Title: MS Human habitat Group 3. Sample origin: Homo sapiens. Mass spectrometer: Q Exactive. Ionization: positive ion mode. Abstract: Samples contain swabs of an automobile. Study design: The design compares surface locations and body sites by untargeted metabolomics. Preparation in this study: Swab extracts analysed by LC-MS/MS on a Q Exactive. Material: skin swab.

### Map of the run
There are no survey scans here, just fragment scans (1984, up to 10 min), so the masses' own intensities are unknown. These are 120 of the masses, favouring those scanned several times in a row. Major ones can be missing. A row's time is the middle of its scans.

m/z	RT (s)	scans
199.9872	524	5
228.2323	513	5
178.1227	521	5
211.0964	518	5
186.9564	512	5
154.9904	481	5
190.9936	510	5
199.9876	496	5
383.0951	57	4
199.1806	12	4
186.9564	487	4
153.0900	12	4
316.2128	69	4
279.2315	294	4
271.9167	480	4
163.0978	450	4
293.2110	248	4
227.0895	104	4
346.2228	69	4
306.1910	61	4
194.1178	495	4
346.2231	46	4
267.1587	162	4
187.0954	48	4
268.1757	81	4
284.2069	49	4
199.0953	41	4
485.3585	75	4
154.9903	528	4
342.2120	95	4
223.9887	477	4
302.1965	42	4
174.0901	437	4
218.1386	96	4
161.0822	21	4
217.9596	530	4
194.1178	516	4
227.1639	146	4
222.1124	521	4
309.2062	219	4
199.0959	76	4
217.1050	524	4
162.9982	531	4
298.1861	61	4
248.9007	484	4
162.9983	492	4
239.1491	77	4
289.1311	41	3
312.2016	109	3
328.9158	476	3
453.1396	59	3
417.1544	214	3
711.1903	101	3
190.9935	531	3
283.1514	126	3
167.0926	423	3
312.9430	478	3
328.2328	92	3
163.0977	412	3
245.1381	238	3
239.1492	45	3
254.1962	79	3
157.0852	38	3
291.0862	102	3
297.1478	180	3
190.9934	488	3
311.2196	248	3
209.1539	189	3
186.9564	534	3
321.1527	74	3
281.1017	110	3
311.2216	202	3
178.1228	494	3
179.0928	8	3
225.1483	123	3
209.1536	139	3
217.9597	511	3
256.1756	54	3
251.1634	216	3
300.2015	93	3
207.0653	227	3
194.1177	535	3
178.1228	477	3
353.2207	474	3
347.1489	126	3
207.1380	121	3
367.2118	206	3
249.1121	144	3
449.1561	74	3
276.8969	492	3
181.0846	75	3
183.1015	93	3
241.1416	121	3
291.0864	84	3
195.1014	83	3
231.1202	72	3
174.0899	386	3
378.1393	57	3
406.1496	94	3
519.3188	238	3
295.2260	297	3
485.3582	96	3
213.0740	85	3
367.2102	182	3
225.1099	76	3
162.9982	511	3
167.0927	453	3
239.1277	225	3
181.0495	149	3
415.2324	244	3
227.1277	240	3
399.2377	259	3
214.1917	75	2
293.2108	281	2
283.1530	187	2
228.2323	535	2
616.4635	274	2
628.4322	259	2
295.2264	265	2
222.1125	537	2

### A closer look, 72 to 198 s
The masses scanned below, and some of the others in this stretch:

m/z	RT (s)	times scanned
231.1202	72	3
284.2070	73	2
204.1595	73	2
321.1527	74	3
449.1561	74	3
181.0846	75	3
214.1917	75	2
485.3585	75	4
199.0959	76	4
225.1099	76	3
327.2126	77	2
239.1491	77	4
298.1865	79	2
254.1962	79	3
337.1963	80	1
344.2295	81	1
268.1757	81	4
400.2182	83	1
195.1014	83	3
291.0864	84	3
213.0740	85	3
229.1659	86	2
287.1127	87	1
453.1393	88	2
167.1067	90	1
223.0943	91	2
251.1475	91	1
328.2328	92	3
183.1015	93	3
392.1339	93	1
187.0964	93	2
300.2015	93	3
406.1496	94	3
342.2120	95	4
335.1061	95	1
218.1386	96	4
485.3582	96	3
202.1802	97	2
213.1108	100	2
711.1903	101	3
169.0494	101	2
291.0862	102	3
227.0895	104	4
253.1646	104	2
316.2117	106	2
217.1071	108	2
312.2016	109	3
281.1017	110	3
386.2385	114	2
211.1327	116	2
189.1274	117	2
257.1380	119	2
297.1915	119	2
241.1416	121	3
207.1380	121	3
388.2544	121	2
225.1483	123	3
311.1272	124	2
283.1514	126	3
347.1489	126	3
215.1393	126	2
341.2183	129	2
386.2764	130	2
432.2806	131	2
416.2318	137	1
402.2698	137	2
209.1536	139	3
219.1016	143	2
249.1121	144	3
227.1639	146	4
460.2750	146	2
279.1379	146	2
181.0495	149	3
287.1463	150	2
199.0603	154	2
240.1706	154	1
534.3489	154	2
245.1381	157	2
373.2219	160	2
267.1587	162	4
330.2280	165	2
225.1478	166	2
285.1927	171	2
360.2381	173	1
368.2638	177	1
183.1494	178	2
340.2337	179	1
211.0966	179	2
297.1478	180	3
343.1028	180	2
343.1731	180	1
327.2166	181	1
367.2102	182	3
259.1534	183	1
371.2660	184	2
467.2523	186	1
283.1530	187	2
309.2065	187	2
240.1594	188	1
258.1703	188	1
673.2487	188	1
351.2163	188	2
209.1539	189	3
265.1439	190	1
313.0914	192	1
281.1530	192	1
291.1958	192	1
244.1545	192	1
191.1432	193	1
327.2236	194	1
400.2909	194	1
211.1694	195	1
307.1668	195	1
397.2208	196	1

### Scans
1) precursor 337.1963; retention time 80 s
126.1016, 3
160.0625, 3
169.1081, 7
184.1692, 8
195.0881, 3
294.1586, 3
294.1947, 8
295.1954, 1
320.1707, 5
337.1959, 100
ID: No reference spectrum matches. No confident formula. Losses from the precursor: NH3 to 320.1707. Fragments with one fitting formula: 169.1081 C7H13N4O+.

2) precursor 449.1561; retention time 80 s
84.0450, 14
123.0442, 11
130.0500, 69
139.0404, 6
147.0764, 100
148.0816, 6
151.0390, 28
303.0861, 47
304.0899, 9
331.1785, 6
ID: Ion C21H25N2O9+, likely [M+H]+ of C21H24N2O9; structure open. Estimated probability 0.88.
Possible structures for C21H24N2O9 [M+H]+ (probability):
  0.15 NC(=O)CCC(NCc1c(O)cc(O)c2c1OC(c1ccc(O)c(O)c1)C(O)C2)C(=O)O (in silico)
  0.85 something else
Peak assignments:
  303.0861: C16H15O6+ (C5H10N2O3 lost)
  151.0390: C8H7O3+
  147.0764: C5H11N2O3+
  130.0500: C5H8NO3+
  123.0442: C7H7O2+
  84.0450: C4H6NO+

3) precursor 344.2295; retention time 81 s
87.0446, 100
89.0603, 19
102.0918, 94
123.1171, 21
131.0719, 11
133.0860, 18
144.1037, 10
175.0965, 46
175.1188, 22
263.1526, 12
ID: Tentative composition C14H34NO8+. A better scan would help confirm this. Estimated probability 0.73.
Peak assignments:
  175.0965: C8H15O4+
  123.1171: C9H15+
  89.0603: C4H9O2+
  87.0446: C4H7O2+

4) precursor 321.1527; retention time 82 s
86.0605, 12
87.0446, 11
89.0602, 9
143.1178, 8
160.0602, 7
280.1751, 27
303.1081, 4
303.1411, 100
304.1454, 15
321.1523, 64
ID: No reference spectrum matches. No confident formula. Fragments with one fitting formula: 89.0602 C4H9O2+, 87.0446 C4H7O2+, 86.0605 C4H8NO+.

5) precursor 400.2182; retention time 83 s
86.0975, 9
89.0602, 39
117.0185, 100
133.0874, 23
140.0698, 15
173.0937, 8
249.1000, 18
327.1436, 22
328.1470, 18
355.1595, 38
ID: Ion C16H34NO10+, likely [M+NH4]+ of C16H30O10; structure open. Estimated probability 0.75.
Possible structures for C16H30O10 [M+NH4]+ (probability):
  0.09 CCOCCOCCOCCOC(=O)C(=O)OCCOCCOCCO (in silico)
  0.04 CCOC(=O)C(=O)OCCOCCOCCOCCOCCOCCO (in silico)
  0.04 CCOCCOCCOCCOCCOCCOCCOC(=O)C(=O)O (in silico)
  0.83 something else
Peak assignments:
  355.1595: C14H27O10+ (C2H7N lost)
  117.0185: C4H5O4+
  89.0602: C4H9O2+

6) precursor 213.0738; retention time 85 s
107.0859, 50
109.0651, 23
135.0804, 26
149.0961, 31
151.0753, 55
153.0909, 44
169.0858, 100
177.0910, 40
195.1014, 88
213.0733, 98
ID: Tentative composition C8H14NaO5+. Another ion of the same compound would help confirm this.

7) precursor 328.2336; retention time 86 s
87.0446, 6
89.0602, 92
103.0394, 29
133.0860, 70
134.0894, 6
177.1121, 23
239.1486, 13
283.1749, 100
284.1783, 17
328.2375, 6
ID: Ion C14H34NO7+, likely [M+NH4]+ of C14H30O7; structure open. Estimated probability 0.89. Likely class: Organooxygen compounds.
Possible structures for C14H30O7 [M+NH4]+ (probability):
  0.38 CCOCCOCCOCCOCCOCCOCCO
  0.04 CCC(O)COCCOCCOCCOCCOCCO
  0.58 something else
Peak assignments:
  283.1749: C12H27O7+ (C2H7N lost)
  239.1486: C10H23O6+ (C4H11NO lost)
  177.1121: C8H17O4+
  103.0394: C4H7O3+
  89.0602: C4H9O2+
  87.0446: C4H7O2+

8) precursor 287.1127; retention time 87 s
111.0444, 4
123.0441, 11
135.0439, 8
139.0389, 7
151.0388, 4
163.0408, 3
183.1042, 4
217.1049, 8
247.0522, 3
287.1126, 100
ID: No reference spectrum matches. No confident formula. Fragments with one fitting formula: 111.0444 C6H7O2+.

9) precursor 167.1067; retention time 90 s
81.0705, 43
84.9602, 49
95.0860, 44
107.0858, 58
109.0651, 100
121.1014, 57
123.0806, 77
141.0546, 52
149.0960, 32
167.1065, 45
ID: Ion C10H15O2+, likely [M+H]+ of C10H14O2; structure open. Estimated probability 0.86.
Peak assignments:
  167.1065: C10H15O2+ (precursor)
  149.0960: C10H13O+ (H2O lost)
  123.0806: C8H11O+ (C2H4O lost)
  121.1014: C9H13+ (CH2O2 lost)
  109.0651: C7H9O+ (C3H6O lost)
  107.0858: C8H11+ (C2H4O2 lost)
  95.0860: C7H11+ (C3H4O2 lost)
  81.0705: C6H9+ (C4H6O2 lost)

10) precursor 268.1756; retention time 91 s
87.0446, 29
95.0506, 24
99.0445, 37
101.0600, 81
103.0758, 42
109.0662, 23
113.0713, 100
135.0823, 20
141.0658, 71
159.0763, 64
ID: Ion C11H26NO6+, likely [M+NH4]+ of C11H22O6; structure open.

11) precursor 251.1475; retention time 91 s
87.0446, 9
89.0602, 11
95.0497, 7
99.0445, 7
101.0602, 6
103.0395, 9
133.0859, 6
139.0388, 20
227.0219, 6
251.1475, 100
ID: Tentative composition C11H23O6+. Another ion of the same compound would help confirm this.

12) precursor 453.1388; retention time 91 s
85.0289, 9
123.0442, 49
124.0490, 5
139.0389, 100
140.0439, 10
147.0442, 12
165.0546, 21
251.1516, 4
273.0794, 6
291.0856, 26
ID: Tentatively Catechin 7-O-glucopyranoside, OCC1OC(Oc2cc(O)c3c(c2)OC(c2ccc(O)c(O)c2)C(O)C3)C(O)C(O)C1O or a related isomer (C21H24O11, [M+H]+). Estimated probability 0.50. Likely class: Flavonoids.
Peak assignments:
  291.0856: C15H15O6+ (C6H10O5 lost)
  165.0546: C9H9O3+
  147.0442: C9H7O2+
  139.0389: C7H7O3+
  123.0442: C7H7O2+
  85.0289: C4H5O2+

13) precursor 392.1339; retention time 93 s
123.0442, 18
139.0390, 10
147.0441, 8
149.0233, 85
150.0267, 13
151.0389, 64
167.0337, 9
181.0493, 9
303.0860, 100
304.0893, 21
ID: Ion C19H22NO8+, likely [M+NH4]+ of C19H18O8; structure open. Estimated probability 0.89.
Peak assignments:
  303.0860: C16H15O6+ (C3H7NO2 lost)
  181.0493: C9H9O4+
  167.0337: C8H7O4+
  151.0389: C8H7O3+
  149.0233: C8H5O3+
  147.0441: C9H7O2+
  139.0390: C7H7O3+
  123.0442: C7H7O2+

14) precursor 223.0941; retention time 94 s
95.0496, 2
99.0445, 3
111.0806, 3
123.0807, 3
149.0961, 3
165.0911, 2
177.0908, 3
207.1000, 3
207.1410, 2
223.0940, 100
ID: Tentative composition C10H16NaO4+. Estimated probability 0.69.
Peak assignments:
  223.0940: C10H16NaO4+ (precursor)
  165.0911: C10H13O2+
  149.0961: C10H13O+
  123.0807: C8H11O+ (C2H5NaO3 lost)
  111.0806: C7H11O+ (C3H5NaO3 lost)
  99.0445: C5H7O2+ (C5H9NaO2 lost)
  95.0496: C6H7O+ (C4H9NaO3 lost)

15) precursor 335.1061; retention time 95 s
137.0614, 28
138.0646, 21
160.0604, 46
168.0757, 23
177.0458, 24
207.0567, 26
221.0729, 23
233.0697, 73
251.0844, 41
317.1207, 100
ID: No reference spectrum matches. No confident formula.

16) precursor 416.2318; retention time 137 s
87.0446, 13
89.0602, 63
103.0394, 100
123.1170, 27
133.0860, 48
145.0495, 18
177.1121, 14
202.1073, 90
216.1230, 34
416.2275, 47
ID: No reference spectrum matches. No confident formula. Fragments with one fitting formula: 123.1170 C9H15+, 103.0394 C4H7O3+, 89.0602 C4H9O2+, 87.0446 C4H7O2+. Often a marker: 89.0602 (polyethylene glycol unit); isomers are possible.

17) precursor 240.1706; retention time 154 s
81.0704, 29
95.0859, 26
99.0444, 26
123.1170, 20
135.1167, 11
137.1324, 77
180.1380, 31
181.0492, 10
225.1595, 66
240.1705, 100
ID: Tentative composition C12H22N3O2+. Another ion of the same compound would help confirm this. Estimated probability 0.52.
Peak assignments:
  240.1705: C12H22N3O2+ (precursor)
  180.1380: C11H18NO+ (CH4N2O lost)
  137.1324: C10H17+ (C2H5N3O2 lost)
  135.1167: C10H15+ (C2H7N3O2 lost)
  123.1170: C9H15+ (C3H7N3O2 lost)
  99.0444: C5H7O2+ (C7H15N3 lost)
  95.0859: C7H11+ (C5H11N3O2 lost)
  81.0704: C6H9+ (C6H13N3O2 lost)

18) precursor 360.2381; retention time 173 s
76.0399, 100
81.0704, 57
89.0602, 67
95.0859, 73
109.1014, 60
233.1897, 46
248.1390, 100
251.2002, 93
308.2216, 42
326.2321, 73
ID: Ion C18H34NO6+, likely [M+H]+ of C18H33NO6; structure open. Estimated probability 0.90. Likely class: Carboxylic acids and derivatives.
Peak assignments:
  251.2002: C16H27O2+ (C2H7NO4 lost)
  233.1897: C16H25O+
  109.1014: C8H13+
  95.0859: C7H11+
  89.0602: C4H9O2+
  81.0704: C6H9+
  76.0399: C2H6NO2+

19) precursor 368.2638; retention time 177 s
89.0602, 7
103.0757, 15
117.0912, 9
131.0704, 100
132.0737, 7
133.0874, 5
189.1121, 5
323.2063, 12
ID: Tentative composition C17H38NO7+. Estimated probability 0.75.
Peak assignments:
  323.2063: C15H31O7+ (C2H7N lost)
  189.1121: C9H17O4+
  131.0704: C6H11O3+
  117.0912: C6H13O2+
  103.0757: C5H11O2+
  89.0602: C4H9O2+

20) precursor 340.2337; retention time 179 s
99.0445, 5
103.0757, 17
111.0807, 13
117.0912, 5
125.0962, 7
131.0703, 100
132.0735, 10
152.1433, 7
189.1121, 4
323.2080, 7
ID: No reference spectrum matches. No confident formula. Fragments with one fitting formula: 117.0912 C6H13O2+, 111.0807 C7H11O+, 103.0757 C5H11O2+.

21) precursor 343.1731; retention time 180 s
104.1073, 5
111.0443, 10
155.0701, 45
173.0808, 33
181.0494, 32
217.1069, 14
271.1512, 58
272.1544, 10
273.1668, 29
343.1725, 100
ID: Tentative composition C15H28NaO7+. Another ion of the same compound would help confirm this. Estimated probability 0.64.
Peak assignments:
  343.1725: C15H28NaO7+ (precursor)
  273.1668: C12H26NaO5+ (C3H2O2 lost)
  271.1512: C12H24NaO5+ (C3H4O2 lost)
  217.1069: C10H17O5+ (C5H11NaO2 lost)
  181.0494: C9H9O4+
  173.0808: C8H13O4+ (C7H15NaO3 lost)
  155.0701: C8H11O3+
  111.0443: C6H7O2+

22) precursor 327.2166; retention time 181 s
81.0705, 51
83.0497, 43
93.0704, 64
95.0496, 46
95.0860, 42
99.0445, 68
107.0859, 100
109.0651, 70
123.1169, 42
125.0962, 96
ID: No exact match. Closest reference: FA 18:3;O2 ([M+H-H2O]+ 293.2111), shifted by +34.0055 (+H2O2). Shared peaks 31, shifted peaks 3. Ion formula C18H31O5+. The formula is firmer than the structure.
Peak assignments:
  123.1169: C9H15+
  109.0651: C7H9O+
  107.0859: C8H11+
  95.0860: C7H11+
  95.0496: C6H7O+
  93.0704: C7H9+
  83.0497: C5H7O+
  81.0705: C6H9+

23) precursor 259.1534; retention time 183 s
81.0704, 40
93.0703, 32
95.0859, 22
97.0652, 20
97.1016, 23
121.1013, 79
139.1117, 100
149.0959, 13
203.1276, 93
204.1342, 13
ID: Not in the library, but it fragments like 10-Methoxy-10-oxodecanoic acid (COC(=O)CCCCCCCCC(=O)O) offset by +42.0106 = +C2H2O. (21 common, 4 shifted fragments) Formula C13H22O5, [M+H]+. Treat the relationship as a lead only.
Peak assignments:
  203.1276: C10H19O4+ (C3H4O lost)
  149.0959: C10H13O+
  139.1117: C9H15O+ (C4H8O4 lost)
  121.1013: C9H13+ (C4H10O5 lost)
  97.1016: C7H13+ (C6H10O5 lost)
  97.0652: C6H9O+ (C7H14O4 lost)
  95.0859: C7H11+ (C6H12O5 lost)
  93.0703: C7H9+ (C6H14O5 lost)
  81.0704: C6H9+ (C7H14O5 lost)

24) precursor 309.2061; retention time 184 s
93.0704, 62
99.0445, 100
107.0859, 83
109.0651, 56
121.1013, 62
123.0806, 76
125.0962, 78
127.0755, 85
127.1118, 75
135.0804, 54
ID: Composition C18H29O4+; not identified further. Estimated probability 1.00.
Peak assignments:
  135.0804: C9H11O+ (C9H18O3 lost)
  127.1118: C8H15O+ (C10H14O3 lost)
  127.0755: C7H11O2+ (C11H18O2 lost)
  123.0806: C8H11O+ (C10H18O3 lost)
  121.1013: C9H13+ (C9H16O4 lost)
  109.0651: C7H9O+
  107.0859: C8H11+
  99.0445: C5H7O2+
  93.0704: C7H9+

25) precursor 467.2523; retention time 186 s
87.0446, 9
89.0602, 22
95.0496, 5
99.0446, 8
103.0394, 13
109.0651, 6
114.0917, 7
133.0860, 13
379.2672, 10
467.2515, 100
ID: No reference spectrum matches. No confident formula. Fragments with one fitting formula: 114.0917 C6H12NO+, 109.0651 C7H9O+, 103.0394 C4H7O3+, 99.0446 C5H7O2+, 95.0496 C6H7O+, 89.0602 C4H9O2+, 87.0446 C4H7O2+. Often a marker: 89.0602 (polyethylene glycol unit); isomers are possible.

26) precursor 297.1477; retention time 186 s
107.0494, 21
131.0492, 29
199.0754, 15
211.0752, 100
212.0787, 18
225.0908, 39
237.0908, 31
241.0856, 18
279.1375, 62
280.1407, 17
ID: Composition C19H21O3+; not identified further. Estimated probability 1.00.
Peak assignments:
  279.1375: C19H19O2+ (H2O lost)
  241.0856: C15H13O3+ (C4H8 lost)
  237.0908: C16H13O2+ (C3H8O lost)
  225.0908: C15H13O2+ (C4H8O lost)
  211.0752: C14H11O2+ (C5H10O lost)
  199.0754: C13H11O2+ (C6H10O lost)
  131.0492: C9H7O+ (C10H14O2 lost)
  107.0494: C7H7O+ (C12H14O2 lost)

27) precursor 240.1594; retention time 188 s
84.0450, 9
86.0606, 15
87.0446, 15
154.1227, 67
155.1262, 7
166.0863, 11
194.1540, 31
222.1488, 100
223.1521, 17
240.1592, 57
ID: Composition C13H22NO3+; not identified further. Estimated probability 1.00.
Peak assignments:
  240.1592: C13H22NO3+ (precursor)
  222.1488: C13H20NO2+ (H2O lost)
  194.1540: C12H20NO+ (CH2O2 lost)
  166.0863: C9H12NO2+ (C4H10O lost)
  154.1227: C9H16NO+ (C4H6O2 lost)
  87.0446: C4H7O2+ (C9H15NO lost)
  86.0606: C4H8NO+ (C9H14O2 lost)
  84.0450: C4H6NO+ (C9H16O2 lost)

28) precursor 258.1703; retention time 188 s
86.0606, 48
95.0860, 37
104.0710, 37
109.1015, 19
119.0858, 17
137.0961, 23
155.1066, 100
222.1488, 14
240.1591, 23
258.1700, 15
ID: Ion C13H24NO4+, likely [M+H]+ of C13H23NO4; structure open. Estimated probability 0.89.
Peak assignments:
  258.1700: C13H24NO4+ (precursor)
  240.1591: C13H22NO3+ (H2O lost)
  222.1488: C13H20NO2+ (2 H2O lost)
  155.1066: C9H15O2+ (C4H9NO2 lost)
  137.0961: C9H13O+ (C4H11NO3 lost)
  119.0858: C9H11+
  109.1015: C8H13+ (C5H11NO4 lost)
  104.0710: C4H10NO2+ (C9H14O2 lost)
  95.0860: C7H11+ (C6H13NO4 lost)
  86.0606: C4H8NO+ (C9H16O3 lost)

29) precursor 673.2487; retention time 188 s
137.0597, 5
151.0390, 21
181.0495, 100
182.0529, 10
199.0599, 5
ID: Composition C34H41O14+; not identified further. Estimated probability 0.97.
Peak assignments:
  199.0599: C9H11O5+
  181.0495: C9H9O4+
  151.0390: C8H7O3+
  137.0597: C8H9O2+

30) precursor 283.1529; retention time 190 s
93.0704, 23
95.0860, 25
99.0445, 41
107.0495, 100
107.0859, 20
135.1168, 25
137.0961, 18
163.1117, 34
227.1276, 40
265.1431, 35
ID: Ion C15H23O5+, likely [M+H]+ of C15H22O5; structure open. Estimated probability 0.93.
Peak assignments:
  265.1431: C15H21O4+ (H2O lost)
  227.1276: C12H19O4+ (C3H4O lost)
  163.1117: C11H15O+ (C4H8O4 lost)
  137.0961: C9H13O+ (C6H10O4 lost)
  135.1168: C10H15+ (C5H8O5 lost)
  107.0859: C8H11+ (C7H12O5 lost)
  107.0495: C7H7O+ (C8H16O4 lost)
  99.0445: C5H7O2+ (C10H16O3 lost)
  95.0860: C7H11+ (C8H12O5 lost)
  93.0704: C7H9+ (C8H14O5 lost)

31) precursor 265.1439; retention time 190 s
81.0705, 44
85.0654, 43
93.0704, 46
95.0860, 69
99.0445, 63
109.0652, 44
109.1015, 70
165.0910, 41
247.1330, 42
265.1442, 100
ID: Tentative composition C15H21O4+. Estimated probability 0.78.
Peak assignments:
  265.1442: C15H21O4+ (precursor)
  247.1330: C15H19O3+ (H2O lost)
  165.0910: C10H13O2+ (C5H8O2 lost)
  109.1015: C8H13+ (C7H8O4 lost)
  109.0652: C7H9O+ (C8H12O3 lost)
  99.0445: C5H7O2+ (C10H14O2 lost)
  95.0860: C7H11+ (C8H10O4 lost)
  93.0704: C7H9+ (C8H12O4 lost)
  85.0654: C5H9O+ (C10H12O3 lost)
  81.0705: C6H9+ (C9H12O4 lost)

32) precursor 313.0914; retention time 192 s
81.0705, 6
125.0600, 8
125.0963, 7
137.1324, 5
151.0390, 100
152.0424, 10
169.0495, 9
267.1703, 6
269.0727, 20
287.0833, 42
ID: Composition C14H17O8+; not identified further. Estimated probability 0.98.
Peak assignments:
  169.0495: C8H9O4+ (C6H8O4 lost)
  151.0390: C8H7O3+ (C6H10O5 lost)
  125.0600: C7H9O2+ (C7H8O6 lost)
  81.0705: C6H9+

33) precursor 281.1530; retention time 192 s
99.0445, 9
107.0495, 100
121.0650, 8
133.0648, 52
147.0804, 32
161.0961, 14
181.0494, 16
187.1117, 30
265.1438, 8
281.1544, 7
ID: Composition C19H21O2+; not identified further. Estimated probability 0.98.
Peak assignments:
  281.1544: C19H21O2+ (precursor)
  187.1117: C13H15O+ (C6H6O lost)
  161.0961: C11H13O+ (C8H8O lost)
  147.0804: C10H11O+ (C9H10O lost)
  133.0648: C9H9O+ (C10H12O lost)
  121.0650: C8H9O+ (C11H12O lost)
  107.0495: C7H7O+ (C12H14O lost)
  99.0445: C5H7O2+ (C14H14 lost)

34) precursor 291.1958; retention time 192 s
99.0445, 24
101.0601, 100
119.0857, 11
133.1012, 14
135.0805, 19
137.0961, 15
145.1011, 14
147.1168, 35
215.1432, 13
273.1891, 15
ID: Composition C18H27O3+; not identified further. Estimated probability 1.00.
Peak assignments:
  215.1432: C15H19O+ (C3H8O2 lost)
  147.1168: C11H15+ (C7H12O3 lost)
  145.1011: C11H13+ (C7H14O3 lost)
  137.0961: C9H13O+ (C9H14O2 lost)
  135.0805: C9H11O+ (C9H16O2 lost)
  119.0857: C9H11+ (C9H16O3 lost)
  101.0601: C5H9O2+ (C13H18O lost)
  99.0445: C5H7O2+ (C13H20O lost)

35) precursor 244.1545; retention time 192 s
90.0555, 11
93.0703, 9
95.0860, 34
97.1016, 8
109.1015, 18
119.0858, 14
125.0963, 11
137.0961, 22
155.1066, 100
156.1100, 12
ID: Composition C12H22NO4+; not identified further. Estimated probability 1.00.
Peak assignments:
  155.1066: C9H15O2+ (C3H7NO2 lost)
  137.0961: C9H13O+ (C3H9NO3 lost)
  119.0858: C9H11+
  109.1015: C8H13+ (C4H9NO4 lost)
  97.1016: C7H13+ (C5H9NO4 lost)
  95.0860: C7H11+ (C5H11NO4 lost)
  93.0703: C7H9+ (C5H13NO4 lost)
  90.0555: C3H8NO2+ (C9H14O2 lost)

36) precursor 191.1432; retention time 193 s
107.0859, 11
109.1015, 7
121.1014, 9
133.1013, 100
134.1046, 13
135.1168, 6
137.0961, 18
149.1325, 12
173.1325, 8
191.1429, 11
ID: Composition C13H19O+; not identified further. Estimated probability 1.00.
Possible structures (probability):
  0.04 CC1=CC(=O)CC(C)(C)C1C=CC(C)O as [M+H-H2O]+
  0.04 4-(2,6,6-Trimethylcyclohexa-1,3-dienyl)but-3-en-2-one, CC(=O)C=CC1=C(C)C=CCC1(C)C as [M+H]+
  0.04 CC(=O)C=CC1C(C)=CCC(O)C1(C)C as [M+H-H2O]+
  0.03 Megastigmatrienone, C=CC=CC1C(C)=CC(=O)CC1(C)C as [M+H]+
  0.85 something else
Peak assignments:
  191.1429: C13H19O+ (precursor)
  173.1325: C13H17+ (H2O lost)
  149.1325: C11H17+ (C2H2O lost)
  137.0961: C9H13O+ (C4H6 lost)
  135.1168: C10H15+ (C3H4O lost)
  121.1014: C9H13+ (C4H6O lost)
  109.1015: C8H13+ (C5H6O lost)
  107.0859: C8H11+ (C5H8O lost)

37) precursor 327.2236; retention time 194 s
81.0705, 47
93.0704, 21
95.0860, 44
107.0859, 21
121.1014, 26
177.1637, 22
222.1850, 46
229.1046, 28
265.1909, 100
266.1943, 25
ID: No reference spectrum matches. No confident formula. Fragments with one fitting formula: 121.1014 C9H13+, 107.0859 C8H11+, 95.0860 C7H11+, 93.0704 C7H9+, 81.0705 C6H9+.

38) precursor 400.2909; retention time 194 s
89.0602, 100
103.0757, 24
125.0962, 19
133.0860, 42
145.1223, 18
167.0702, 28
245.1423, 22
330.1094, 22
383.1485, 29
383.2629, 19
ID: Ion C18H42NO8+, likely [M+NH4]+ of C18H38O8; structure open. Estimated probability 0.91. Likely class: Organooxygen compounds.
Peak assignments:
  383.2629: C18H39O8+ (NH3 lost)
  167.0702: C9H11O3+
  145.1223: C8H17O2+
  103.0757: C5H11O2+
  89.0602: C4H9O2+

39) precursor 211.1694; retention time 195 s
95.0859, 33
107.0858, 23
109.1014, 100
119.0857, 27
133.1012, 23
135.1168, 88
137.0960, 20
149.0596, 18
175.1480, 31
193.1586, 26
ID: Composition C13H23O2+; not identified further. Estimated probability 1.00.
Peak assignments:
  193.1586: C13H21O+ (H2O lost)
  175.1480: C13H19+ (2 H2O lost)
  137.0960: C9H13O+ (C4H10O lost)
  135.1168: C10H15+ (C3H8O2 lost)
  109.1014: C8H13+ (C5H10O2 lost)
  107.0858: C8H11+ (C5H12O2 lost)
  95.0859: C7H11+ (C6H12O2 lost)

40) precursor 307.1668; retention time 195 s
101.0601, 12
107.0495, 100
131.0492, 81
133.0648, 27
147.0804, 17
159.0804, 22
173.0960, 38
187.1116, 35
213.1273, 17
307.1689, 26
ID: Composition C21H23O2+; not identified further. Estimated probability 0.98.
Peak assignments:
  307.1689: C21H23O2+ (precursor)
  213.1273: C15H17O+ (C6H6O lost)
  187.1116: C13H15O+ (C8H8O lost)
  173.0960: C12H13O+ (C9H10O lost)
  159.0804: C11H11O+ (C10H12O lost)
  147.0804: C10H11O+ (C11H12O lost)
  133.0648: C9H9O+ (C12H14O lost)
  131.0492: C9H7O+ (C12H16O lost)
  107.0495: C7H7O+
  101.0601: C5H9O2+

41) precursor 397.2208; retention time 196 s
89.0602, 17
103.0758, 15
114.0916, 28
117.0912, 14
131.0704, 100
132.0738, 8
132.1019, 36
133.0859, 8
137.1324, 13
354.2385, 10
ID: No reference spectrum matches. No confident formula. Fragments with one fitting formula: 137.1324 C10H17+, 117.0912 C6H13O2+, 114.0916 C6H12NO+, 103.0758 C5H11O2+, 89.0602 C4H9O2+. Often a marker: 89.0602 (polyethylene glycol unit); isomers are possible.

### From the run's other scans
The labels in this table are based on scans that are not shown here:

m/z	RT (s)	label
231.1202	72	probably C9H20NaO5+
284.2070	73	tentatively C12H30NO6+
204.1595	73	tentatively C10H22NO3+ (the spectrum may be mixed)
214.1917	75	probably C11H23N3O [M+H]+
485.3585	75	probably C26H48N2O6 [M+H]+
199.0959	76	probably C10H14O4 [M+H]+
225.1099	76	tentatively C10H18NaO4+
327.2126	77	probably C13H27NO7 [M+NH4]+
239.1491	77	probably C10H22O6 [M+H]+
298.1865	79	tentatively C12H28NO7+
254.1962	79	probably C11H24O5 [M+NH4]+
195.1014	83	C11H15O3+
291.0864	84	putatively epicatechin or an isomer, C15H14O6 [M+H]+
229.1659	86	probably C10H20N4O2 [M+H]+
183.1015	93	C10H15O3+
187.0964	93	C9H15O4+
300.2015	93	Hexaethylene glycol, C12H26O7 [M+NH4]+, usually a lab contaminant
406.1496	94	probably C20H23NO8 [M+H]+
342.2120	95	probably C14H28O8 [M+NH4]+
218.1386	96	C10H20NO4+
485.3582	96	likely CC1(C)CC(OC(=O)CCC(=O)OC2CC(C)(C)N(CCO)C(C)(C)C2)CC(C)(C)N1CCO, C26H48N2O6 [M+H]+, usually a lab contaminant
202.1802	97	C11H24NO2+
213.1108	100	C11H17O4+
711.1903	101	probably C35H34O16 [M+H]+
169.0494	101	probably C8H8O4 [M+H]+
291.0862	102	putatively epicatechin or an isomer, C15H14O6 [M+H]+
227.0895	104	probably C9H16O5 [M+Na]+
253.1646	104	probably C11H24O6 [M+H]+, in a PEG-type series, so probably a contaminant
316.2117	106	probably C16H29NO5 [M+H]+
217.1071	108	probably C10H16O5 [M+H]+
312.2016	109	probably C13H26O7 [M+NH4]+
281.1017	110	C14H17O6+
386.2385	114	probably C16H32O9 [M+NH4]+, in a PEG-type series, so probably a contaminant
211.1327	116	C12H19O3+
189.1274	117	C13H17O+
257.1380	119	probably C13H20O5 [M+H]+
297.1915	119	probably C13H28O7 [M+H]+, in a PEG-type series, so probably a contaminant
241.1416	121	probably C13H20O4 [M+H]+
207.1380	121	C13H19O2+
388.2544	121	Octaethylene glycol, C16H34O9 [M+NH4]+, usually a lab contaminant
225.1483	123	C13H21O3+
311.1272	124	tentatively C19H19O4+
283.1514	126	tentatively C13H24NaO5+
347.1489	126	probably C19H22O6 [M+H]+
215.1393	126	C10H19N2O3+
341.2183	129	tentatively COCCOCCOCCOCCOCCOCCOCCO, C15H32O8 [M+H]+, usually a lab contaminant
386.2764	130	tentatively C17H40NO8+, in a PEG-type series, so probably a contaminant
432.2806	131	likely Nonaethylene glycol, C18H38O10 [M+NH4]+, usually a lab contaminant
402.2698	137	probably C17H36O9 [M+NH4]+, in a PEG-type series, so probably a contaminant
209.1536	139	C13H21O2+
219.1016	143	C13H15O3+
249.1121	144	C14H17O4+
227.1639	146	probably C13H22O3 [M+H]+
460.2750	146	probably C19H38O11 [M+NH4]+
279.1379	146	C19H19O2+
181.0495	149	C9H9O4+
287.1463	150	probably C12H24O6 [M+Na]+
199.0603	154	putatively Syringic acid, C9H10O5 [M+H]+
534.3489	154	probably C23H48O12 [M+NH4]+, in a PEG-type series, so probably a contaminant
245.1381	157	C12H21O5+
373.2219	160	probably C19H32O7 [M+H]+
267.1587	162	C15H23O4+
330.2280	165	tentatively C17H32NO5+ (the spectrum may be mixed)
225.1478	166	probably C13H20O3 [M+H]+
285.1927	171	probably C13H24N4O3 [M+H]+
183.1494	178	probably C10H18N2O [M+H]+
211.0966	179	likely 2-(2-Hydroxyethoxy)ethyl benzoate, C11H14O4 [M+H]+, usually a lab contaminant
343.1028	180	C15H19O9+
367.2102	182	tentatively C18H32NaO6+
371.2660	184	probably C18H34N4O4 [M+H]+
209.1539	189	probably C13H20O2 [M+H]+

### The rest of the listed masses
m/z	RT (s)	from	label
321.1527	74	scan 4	no label
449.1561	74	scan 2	probably C21H24N2O9 [M+H]+
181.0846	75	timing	probably [M+H-H2O]+ of the molecule that gives 199.0959 (C10H14O4)
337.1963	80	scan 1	no label
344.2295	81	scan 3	tentatively C14H34NO8+
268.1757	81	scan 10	probably C11H22O6 [M+NH4]+
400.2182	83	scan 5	probably C16H30O10 [M+NH4]+
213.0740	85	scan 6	tentatively C8H14NaO5+
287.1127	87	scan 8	no label
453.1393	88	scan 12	tentatively Catechin 7-O-glucopyranoside or an isomer, C21H24O11 [M+H]+
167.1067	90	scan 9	probably C10H14O2 [M+H]+
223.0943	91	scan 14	tentatively C10H16NaO4+
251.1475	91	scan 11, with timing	tentatively C11H23O6+, though it may just be [M+Na]+ of the molecule that gives 229.1659 (C10H20N4O2)
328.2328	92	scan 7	probably C14H30O7 [M+NH4]+
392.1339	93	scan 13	probably C19H18O8 [M+NH4]+
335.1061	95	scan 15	no label
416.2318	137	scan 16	no label
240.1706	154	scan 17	tentatively C12H22N3O2+
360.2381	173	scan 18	probably C18H33NO6 [M+H]+
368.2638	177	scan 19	tentatively C17H38NO7+
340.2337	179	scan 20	no label
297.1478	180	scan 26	C19H21O3+
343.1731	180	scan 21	tentatively C15H28NaO7+
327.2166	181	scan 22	C18H31O5+
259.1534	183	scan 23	probably C13H22O5 [M+H]+
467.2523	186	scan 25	no label
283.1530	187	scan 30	probably C15H22O5 [M+H]+
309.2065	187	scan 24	C18H29O4+
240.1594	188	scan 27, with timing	probably [M+H-H2O]+ of the molecule that gives 258.1703 (C13H23NO4)
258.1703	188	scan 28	probably C13H23NO4 [M+H]+
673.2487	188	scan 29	C34H41O14+
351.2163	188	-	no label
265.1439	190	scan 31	tentatively C15H21O4+
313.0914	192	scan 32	C14H17O8+
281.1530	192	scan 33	C19H21O2+
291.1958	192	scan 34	C18H27O3+
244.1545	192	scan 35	C12H22NO4+
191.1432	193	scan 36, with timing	probably [M+H-H2O]+ of the molecule that gives 209.1539 (C13H20O2)
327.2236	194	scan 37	no label
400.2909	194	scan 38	probably C18H38O8 [M+NH4]+
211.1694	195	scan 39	C13H23O2+
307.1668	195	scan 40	C21H23O2+
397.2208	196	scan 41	no label

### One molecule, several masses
- At 76 s, 2 masses probably come from one molecule, C10H14O4: 199.0959 [M+H]+ and 181.0846 [M+H-H2O]+.
- At 188 s, 2 masses probably come from one molecule, C13H23NO4: 258.1703 [M+H]+ and 240.1594 [M+H-H2O]+.
- At 189 s, 2 masses probably come from one molecule, C13H20O2: 209.1539 [M+H]+ and 191.1432 [M+H-H2O]+.